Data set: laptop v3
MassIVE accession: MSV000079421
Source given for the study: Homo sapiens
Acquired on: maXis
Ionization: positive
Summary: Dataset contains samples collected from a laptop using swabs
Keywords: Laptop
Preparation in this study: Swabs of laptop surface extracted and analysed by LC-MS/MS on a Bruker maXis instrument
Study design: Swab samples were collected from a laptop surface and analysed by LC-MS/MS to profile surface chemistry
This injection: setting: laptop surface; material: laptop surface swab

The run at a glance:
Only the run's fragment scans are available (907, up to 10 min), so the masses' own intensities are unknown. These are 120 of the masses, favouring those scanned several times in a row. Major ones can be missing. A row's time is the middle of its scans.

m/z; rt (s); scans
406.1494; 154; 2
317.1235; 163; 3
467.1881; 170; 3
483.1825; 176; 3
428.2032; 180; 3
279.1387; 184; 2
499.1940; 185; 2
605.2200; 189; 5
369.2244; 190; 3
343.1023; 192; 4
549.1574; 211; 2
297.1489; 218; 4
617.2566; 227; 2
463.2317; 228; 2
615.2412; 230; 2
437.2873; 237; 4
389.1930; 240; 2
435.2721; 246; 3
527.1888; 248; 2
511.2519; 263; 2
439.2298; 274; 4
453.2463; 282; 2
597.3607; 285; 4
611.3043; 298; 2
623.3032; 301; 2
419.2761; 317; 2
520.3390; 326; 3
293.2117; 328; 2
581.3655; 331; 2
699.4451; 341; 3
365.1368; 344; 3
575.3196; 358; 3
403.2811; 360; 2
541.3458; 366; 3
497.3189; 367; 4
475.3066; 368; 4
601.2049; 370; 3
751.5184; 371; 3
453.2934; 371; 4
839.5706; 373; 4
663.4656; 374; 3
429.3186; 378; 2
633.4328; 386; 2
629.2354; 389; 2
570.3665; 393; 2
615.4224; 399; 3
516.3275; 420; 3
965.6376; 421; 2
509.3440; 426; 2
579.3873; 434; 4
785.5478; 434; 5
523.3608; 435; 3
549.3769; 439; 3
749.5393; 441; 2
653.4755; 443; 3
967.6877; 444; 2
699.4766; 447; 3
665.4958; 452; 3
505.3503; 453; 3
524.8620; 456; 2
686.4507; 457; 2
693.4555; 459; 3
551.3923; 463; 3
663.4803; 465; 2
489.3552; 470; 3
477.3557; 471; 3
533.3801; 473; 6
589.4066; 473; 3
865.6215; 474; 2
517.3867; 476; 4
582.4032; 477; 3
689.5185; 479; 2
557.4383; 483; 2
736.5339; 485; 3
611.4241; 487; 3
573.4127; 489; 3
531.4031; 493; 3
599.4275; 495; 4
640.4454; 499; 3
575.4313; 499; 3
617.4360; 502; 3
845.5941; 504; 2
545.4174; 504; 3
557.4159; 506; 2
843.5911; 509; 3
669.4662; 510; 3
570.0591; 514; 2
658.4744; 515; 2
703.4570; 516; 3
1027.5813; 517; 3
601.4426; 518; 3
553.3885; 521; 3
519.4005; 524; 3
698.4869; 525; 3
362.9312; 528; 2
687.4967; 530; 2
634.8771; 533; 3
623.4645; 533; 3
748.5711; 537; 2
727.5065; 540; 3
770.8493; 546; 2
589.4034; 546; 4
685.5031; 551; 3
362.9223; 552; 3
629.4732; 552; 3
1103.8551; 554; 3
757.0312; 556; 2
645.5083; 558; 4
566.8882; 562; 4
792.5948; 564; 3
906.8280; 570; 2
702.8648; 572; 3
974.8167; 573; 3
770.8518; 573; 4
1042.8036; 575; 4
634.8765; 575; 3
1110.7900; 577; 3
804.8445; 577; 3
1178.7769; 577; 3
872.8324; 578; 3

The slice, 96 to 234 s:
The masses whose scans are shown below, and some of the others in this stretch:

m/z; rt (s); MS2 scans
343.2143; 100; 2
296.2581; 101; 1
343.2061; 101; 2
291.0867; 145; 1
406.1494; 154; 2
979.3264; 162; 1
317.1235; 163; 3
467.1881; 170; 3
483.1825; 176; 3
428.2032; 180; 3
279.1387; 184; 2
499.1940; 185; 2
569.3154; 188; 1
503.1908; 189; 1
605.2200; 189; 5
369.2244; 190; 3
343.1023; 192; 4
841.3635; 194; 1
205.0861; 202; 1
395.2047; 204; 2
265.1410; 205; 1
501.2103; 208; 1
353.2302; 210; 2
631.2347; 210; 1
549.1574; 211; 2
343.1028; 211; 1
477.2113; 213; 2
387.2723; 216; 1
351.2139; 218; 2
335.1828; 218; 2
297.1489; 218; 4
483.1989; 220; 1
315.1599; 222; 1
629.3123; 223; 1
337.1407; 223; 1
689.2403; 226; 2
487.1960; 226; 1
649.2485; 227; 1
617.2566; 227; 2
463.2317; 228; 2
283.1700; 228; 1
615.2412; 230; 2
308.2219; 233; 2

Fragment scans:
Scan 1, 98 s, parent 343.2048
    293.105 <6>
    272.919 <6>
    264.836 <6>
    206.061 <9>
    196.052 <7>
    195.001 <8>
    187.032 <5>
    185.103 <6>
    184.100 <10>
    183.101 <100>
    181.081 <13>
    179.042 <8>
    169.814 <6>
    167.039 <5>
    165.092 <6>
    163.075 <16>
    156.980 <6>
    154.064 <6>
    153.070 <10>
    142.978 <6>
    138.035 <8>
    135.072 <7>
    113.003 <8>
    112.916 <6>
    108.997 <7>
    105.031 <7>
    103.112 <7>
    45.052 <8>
Small ions: 165.092 C10H13O2+, 103.112 C6H15O+. No formula scored well. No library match.

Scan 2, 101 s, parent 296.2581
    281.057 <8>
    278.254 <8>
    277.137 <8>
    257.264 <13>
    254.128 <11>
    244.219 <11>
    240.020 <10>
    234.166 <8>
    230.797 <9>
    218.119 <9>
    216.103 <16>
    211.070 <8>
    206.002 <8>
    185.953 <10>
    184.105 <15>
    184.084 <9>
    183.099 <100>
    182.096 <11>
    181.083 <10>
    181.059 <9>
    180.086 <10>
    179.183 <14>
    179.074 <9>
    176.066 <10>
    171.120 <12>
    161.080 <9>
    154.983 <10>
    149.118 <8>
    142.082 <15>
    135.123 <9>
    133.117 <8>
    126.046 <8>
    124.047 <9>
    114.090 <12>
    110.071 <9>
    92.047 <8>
Best ion formula, uncertain: C18H34NO2+. Some main peaks are unassigned, so the spectrum may be mixed.

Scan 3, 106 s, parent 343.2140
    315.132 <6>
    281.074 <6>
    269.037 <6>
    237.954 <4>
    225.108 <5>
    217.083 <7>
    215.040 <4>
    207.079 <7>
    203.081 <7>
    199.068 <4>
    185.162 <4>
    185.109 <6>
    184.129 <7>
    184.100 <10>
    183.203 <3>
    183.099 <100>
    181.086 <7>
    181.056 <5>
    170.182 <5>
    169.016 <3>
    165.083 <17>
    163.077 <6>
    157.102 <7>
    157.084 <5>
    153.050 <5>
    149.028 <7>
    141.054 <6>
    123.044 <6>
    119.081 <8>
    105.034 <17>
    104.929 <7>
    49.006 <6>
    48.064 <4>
Small ions: 157.102 C12H13+, 119.081 C4H11N2O2+. No formula scored well. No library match.

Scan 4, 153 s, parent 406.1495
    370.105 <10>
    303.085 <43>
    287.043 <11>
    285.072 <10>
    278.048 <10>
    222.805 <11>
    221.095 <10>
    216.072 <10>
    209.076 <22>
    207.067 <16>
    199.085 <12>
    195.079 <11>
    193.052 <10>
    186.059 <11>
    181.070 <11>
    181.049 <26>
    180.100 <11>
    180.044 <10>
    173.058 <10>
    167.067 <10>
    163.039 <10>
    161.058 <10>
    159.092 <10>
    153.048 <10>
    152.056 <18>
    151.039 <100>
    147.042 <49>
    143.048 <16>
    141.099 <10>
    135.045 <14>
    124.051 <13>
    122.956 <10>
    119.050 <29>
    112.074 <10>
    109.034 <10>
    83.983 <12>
Best ion formula, uncertain: C20H24NO8+. (p = 0.67).
Possible structures for C20H20O8 [M+NH4]+ (probability): OCC1(O)C(c2ccc3c(c2)OCO3)OCC(O)C1c1ccc2c(c1)OCO2 (0.14) | something else (0.86)
Peaks: 303.085 C16H15O6+ | 287.043 C14H9NO6+• | 221.095 C16H13O+ | 216.072 C5H14NO8+ | 207.067 C14H9NO+• | 199.085 C9H13NO4+• | 193.052 C13H7NO+• | 181.070 C6H13O6+ | 181.049 C9H9O4+ | 163.039 C9H7O3+ | 152.056 C4H10NO5+ | 151.039 C8H7O3+ | 143.048 C10H7O+ | 135.045 C8H7O2+

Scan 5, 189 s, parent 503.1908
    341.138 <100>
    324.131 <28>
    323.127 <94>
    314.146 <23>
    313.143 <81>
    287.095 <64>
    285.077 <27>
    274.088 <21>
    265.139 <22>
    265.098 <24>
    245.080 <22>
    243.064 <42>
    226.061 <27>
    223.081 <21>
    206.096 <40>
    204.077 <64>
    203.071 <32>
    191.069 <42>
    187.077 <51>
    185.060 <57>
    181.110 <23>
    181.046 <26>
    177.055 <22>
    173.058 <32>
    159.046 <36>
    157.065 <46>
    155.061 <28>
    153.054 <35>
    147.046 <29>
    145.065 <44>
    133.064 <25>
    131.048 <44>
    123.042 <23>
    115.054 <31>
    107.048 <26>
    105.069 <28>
Best ion formula, uncertain: C26H31O10+. (p = 0.82).
Peaks: 341.138 C20H21O5+ | 323.127 C20H19O4+ | 313.143 C19H21O4+ | 285.077 C16H13O5+ | 245.080 C14H13O4+ | 243.064 C14H11O4+ | 226.061 C14H10O3+• | 223.081 C8H15O7+ | 204.077 C12H12O3+• | 203.071 C12H11O3+ | 191.069 C11H11O3+ | 185.060 C12H9O2+ | 177.055 C10H9O3+ | 157.065 C11H9O+ | 153.054 C8H9O3+ | 145.065 C10H9O+ | 133.064 C9H9O+ | 115.054 C9H7+ | 107.048 C7H7O+ | 105.069 C8H9+

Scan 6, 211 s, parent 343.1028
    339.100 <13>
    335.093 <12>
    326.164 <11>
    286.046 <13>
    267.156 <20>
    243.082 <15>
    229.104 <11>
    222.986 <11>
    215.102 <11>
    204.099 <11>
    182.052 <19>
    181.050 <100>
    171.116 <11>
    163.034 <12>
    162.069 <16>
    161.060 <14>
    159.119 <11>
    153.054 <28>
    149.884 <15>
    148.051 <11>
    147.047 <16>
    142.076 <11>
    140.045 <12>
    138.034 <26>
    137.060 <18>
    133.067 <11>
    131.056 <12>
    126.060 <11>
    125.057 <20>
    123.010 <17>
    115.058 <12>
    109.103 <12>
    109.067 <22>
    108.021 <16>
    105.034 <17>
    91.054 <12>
C15H19O9+; most likely C15H18O9 as [M+H]+. No structure assigned. Some main peaks are unassigned, so the spectrum may be mixed.

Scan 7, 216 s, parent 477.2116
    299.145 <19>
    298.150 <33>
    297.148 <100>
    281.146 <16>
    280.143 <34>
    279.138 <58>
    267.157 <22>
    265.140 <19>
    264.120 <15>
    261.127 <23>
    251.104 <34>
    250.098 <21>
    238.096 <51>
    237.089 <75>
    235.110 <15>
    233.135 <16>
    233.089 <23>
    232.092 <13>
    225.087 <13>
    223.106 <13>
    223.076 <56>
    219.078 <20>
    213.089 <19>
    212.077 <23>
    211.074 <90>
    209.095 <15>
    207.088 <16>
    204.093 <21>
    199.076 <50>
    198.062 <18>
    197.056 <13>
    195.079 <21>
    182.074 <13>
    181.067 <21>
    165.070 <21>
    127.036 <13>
Best ion formula, uncertain: C25H33O9+. (p = 0.90).
Possible structures for C25H32O9 [M+H]+ (probability): OCC1OC(OC2CCc3ccc(O)c(c3)-c3cc(ccc3O)CCC(O)C2)C(O)C(O)C1O (0.10) | something else (0.90)
Peaks: 299.145 C22H19O+ | 297.148 C19H21O3+ | 279.138 C19H19O2+ | 267.157 C15H23O4+ | 261.127 C19H17O+ | 250.098 C17H14O2+• | 237.089 C16H13O2+ | 223.076 C15H11O2+ | 211.074 C14H11O2+ | 209.095 C15H13O+ | 204.093 C16H12+• | 199.076 C13H11O2+ | 195.079 C14H11O+ | 165.070 C13H9+

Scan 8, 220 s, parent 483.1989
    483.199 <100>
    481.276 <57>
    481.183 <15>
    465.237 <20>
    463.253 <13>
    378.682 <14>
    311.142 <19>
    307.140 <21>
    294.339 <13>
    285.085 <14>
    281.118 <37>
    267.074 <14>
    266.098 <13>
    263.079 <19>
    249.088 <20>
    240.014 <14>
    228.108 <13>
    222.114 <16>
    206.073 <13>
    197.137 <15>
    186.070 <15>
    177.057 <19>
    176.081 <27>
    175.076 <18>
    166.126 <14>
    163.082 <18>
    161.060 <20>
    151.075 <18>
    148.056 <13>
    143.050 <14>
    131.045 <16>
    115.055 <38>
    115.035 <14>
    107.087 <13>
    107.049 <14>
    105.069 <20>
Small ions: 115.055 C9H7+, 107.049 C7H7O+. No formula scored well. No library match.

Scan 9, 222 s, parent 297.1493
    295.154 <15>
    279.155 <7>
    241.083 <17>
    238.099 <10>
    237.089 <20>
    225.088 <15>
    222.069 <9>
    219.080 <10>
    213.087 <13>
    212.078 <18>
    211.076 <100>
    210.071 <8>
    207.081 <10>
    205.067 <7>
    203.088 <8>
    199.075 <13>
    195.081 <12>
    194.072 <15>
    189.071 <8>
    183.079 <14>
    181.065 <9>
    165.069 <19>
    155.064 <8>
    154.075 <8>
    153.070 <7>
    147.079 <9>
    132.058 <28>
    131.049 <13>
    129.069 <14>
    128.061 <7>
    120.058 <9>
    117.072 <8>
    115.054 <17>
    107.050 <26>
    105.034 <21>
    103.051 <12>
Best ion formula, uncertain: C19H21O3+. (p = 0.63).
Peaks: 237.089 C16H13O2+ | 219.080 C16H11O+ | 211.076 C14H11O2+ | 207.081 C15H11O+ | 199.075 C13H11O2+ | 195.081 C14H11O+ | 194.072 C14H10O+• | 181.065 C13H9O+ | 165.069 C13H9+ | 153.070 C12H9+ | 132.058 C9H8O+• | 131.049 C9H7O+ | 129.069 C10H9+ | 115.054 C9H7+ | 107.050 C7H7O+ | 105.034 C7H5O+

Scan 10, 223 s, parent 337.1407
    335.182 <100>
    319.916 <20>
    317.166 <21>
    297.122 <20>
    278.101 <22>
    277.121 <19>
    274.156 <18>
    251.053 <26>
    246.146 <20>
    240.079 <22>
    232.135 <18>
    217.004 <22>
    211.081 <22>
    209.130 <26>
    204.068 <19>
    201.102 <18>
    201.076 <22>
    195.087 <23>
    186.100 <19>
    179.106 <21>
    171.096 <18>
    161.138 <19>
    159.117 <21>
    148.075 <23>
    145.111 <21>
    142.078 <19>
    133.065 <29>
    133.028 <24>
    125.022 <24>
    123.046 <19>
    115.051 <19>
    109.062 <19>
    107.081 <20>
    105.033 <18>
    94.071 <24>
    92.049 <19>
Ion formula C19H22NaO4+; adduct and structure open. This ion alone may not settle the call. Some main peaks are unassigned, so the spectrum may be mixed.

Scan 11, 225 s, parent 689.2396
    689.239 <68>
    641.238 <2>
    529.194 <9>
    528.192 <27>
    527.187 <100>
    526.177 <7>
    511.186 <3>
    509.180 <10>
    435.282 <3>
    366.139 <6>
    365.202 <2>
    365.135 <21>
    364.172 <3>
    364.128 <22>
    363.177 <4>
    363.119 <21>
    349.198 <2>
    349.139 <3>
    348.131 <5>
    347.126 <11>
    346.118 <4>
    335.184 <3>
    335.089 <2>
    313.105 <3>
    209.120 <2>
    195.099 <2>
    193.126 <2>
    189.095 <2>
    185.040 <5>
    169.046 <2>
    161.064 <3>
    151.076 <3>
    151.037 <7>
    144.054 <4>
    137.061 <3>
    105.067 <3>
Best ion formula, uncertain: C32H42NaO15+. (p = 0.59).
Peaks: 689.239 C32H42NaO15+ precursor | 527.187 C26H32NaO10+ | 509.180 C26H30NaO9+ | 365.135 C20H22NaO5+ | 151.037 C6H8NaO3+

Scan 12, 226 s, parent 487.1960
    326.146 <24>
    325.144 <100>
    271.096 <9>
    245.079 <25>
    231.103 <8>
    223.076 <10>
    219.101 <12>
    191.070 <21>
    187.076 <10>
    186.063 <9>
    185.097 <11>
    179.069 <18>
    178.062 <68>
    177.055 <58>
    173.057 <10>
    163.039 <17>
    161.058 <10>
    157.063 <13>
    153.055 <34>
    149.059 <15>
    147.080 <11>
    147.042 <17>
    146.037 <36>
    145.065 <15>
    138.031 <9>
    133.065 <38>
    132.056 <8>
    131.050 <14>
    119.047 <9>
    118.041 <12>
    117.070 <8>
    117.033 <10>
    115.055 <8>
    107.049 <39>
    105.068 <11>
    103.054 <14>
Neutral losses: C6H10O5 to 325.144. Small ions: 153.055 C8H9O3+, 117.070 C9H9+, 115.055 C9H7+, 103.054 C8H7+. No formula scored well. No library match.

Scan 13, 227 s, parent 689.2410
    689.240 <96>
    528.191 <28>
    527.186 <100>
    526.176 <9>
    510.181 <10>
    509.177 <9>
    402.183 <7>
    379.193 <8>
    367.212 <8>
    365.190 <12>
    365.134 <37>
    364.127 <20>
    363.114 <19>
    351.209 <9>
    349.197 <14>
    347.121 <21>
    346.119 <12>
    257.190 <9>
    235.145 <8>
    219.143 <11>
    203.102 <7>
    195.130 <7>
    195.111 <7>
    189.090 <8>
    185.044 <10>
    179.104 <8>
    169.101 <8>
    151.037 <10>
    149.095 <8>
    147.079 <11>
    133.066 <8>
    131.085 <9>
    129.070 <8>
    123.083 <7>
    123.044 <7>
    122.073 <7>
Best ion formula, uncertain: C32H42NaO15+. (p = 0.54).
Peaks: 689.240 C32H42NaO15+ precursor | 527.186 C26H32NaO10+ | 509.177 C26H30NaO9+ | 379.193 C15H32NaO9+ | 367.212 C20H31O6+ | 365.190 C27H25O+ | 364.127 C20H21NaO5+• | 257.190 C18H25O+ | 189.090 C12H13O2+ | 185.044 C8H9O5+ | 179.104 C9H16NaO2+ | 169.101 C13H13+ | 151.037 C6H8NaO3+ | 131.085 C10H11+ | 129.070 C10H9+ | 123.044 C7H7O2+

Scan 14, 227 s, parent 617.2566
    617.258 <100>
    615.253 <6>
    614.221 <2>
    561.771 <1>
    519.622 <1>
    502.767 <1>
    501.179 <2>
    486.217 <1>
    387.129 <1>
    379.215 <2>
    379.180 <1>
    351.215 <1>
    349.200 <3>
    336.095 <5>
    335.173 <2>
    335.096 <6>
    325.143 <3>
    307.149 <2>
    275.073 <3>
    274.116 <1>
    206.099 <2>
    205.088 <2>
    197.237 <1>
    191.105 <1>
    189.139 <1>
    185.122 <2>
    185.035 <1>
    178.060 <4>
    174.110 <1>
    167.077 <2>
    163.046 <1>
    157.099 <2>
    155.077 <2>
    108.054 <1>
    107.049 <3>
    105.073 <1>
Best ion formula, uncertain: C30H42NaO12+. This scan alone may not settle the call.

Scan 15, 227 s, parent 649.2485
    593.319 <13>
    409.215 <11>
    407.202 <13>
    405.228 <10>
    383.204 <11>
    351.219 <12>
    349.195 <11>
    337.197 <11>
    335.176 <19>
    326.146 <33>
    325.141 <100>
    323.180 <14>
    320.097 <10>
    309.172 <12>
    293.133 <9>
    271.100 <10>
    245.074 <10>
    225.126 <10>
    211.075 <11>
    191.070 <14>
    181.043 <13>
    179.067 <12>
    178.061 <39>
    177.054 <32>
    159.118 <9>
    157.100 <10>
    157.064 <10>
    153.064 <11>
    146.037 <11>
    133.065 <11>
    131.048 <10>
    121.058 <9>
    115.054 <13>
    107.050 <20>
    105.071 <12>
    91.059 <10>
Neutral losses: C12H20O10 to 325.141. Small ions: 159.118 C12H15+, 115.054 C9H7+, 107.050 C7H7O+, 105.071 C8H9+. No formula scored well. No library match.

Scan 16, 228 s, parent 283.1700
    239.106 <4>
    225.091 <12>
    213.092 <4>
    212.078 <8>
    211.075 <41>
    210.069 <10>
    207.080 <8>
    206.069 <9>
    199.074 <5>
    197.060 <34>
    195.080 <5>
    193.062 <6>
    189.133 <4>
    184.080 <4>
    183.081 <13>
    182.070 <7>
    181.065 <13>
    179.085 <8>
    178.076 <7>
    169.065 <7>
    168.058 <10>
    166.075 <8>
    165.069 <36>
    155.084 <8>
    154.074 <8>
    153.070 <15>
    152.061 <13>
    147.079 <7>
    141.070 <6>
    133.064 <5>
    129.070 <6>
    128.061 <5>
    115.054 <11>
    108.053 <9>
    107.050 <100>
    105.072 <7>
Best ion formula, uncertain: C19H23O2+. (p = 0.70).
Peaks: 239.106 C16H15O2+ | 225.091 C15H13O2+ | 211.075 C14H11O2+ | 197.060 C13H9O2+ | 195.080 C14H11O+ | 183.081 C13H11O+ | 181.065 C13H9O+ | 179.085 C14H11+ | 169.065 C12H9O+ | 165.069 C13H9+ | 153.070 C12H9+ | 152.061 C12H8+• | 141.070 C11H9+ | 133.064 C9H9O+ | 129.070 C10H9+ | 115.054 C9H7+ | 107.050 C7H7O+

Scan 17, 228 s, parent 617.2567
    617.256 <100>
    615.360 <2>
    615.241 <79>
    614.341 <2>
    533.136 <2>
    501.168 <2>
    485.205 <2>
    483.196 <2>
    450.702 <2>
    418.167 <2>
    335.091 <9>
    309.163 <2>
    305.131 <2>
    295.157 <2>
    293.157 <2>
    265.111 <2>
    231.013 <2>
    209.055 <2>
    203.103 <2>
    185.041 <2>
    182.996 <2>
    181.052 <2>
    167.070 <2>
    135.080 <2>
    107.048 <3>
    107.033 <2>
Best ion formula, uncertain: C30H42NaO12+.

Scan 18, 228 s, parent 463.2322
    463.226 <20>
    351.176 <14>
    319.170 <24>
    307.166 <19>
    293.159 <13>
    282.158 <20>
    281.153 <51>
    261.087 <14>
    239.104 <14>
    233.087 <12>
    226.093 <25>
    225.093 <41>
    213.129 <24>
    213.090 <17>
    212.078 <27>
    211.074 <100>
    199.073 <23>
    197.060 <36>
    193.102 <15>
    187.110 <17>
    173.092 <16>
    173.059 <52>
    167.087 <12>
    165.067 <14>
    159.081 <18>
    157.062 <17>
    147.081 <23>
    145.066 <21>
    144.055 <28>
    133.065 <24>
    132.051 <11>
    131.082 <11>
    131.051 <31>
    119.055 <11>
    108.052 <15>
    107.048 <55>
C25H35O8+; most likely C25H34O8 as [M+H]+. No structure assigned.

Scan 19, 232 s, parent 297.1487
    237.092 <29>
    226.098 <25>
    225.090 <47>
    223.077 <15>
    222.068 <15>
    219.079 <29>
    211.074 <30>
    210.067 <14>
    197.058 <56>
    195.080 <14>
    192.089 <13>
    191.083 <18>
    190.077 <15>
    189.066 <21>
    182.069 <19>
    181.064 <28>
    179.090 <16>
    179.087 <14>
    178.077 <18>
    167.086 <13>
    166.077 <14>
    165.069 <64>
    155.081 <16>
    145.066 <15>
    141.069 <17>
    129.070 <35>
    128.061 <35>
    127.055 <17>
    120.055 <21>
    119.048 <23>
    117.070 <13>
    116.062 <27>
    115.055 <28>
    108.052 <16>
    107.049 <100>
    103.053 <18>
C19H21O3+; most likely C19H20O3 as [M+H]+. No structure assigned. (p = 0.79).
Peaks: 237.092 C16H13O2+ | 226.098 C15H14O2+• | 225.090 C15H13O2+ | 222.068 C15H10O2+• | 219.079 C16H11O+ | 211.074 C14H11O2+ | 210.067 C14H10O2+• | 195.080 C14H11O+ | 190.077 C15H10+• | 181.064 C13H9O+ | 179.087 C14H11+ | 178.077 C14H10+• | 167.086 C13H11+ | 166.077 C13H10+• | 165.069 C13H9+ | 129.070 C10H9+ | 128.061 C10H8+• | 127.055 C10H7+ | 119.048 C8H7O+ | 117.070 C9H9+ | 116.062 C9H8+• | 115.055 C9H7+ | 107.049 C7H7O+

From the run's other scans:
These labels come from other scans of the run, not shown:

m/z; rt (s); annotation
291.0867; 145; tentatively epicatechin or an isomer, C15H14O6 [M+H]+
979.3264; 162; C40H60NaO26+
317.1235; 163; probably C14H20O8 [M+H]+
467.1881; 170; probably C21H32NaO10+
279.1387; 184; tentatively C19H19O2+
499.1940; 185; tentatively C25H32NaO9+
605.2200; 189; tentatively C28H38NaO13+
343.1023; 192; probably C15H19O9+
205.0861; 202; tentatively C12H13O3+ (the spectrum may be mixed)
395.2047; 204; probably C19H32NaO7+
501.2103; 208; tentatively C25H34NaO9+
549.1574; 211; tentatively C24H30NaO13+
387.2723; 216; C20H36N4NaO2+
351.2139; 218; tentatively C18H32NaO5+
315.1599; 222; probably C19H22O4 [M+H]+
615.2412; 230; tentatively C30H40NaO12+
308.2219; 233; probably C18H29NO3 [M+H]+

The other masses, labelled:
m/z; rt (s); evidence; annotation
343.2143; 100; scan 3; unlabelled
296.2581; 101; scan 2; tentatively C18H34NO2+ (the spectrum may be mixed)
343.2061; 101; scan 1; unlabelled
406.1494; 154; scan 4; tentatively C20H24NO8+
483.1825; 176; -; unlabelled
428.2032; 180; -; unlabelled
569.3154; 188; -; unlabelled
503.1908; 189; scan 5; tentatively C26H31O10+
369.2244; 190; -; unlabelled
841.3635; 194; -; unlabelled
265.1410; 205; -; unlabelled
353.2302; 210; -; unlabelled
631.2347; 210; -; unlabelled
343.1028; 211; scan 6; probably C15H18O9 [M+H]+ (the spectrum may be mixed)
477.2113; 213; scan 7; tentatively C25H33O9+
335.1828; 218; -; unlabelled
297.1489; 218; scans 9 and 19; probably C19H20O3 [M+H]+
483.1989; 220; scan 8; unlabelled
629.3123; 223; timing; probably [2M+H]+ of the molecule that gives 315.1599 (C19H22O4)
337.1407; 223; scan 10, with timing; probably [M+Na]+ of the molecule that gives 315.1599 (C19H22O4)
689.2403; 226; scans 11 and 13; tentatively C32H42NaO15+
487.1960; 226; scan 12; unlabelled
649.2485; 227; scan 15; unlabelled
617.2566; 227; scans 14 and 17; tentatively C30H42NaO12+
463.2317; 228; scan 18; probably C25H34O8 [M+H]+
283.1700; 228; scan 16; tentatively C19H23O2+

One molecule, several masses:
- At 222 s, 3 masses probably come from one molecule, C19H22O4: 315.1599 [M+H]+, 337.1407 [M+Na]+ and 629.3123 [2M+H]+.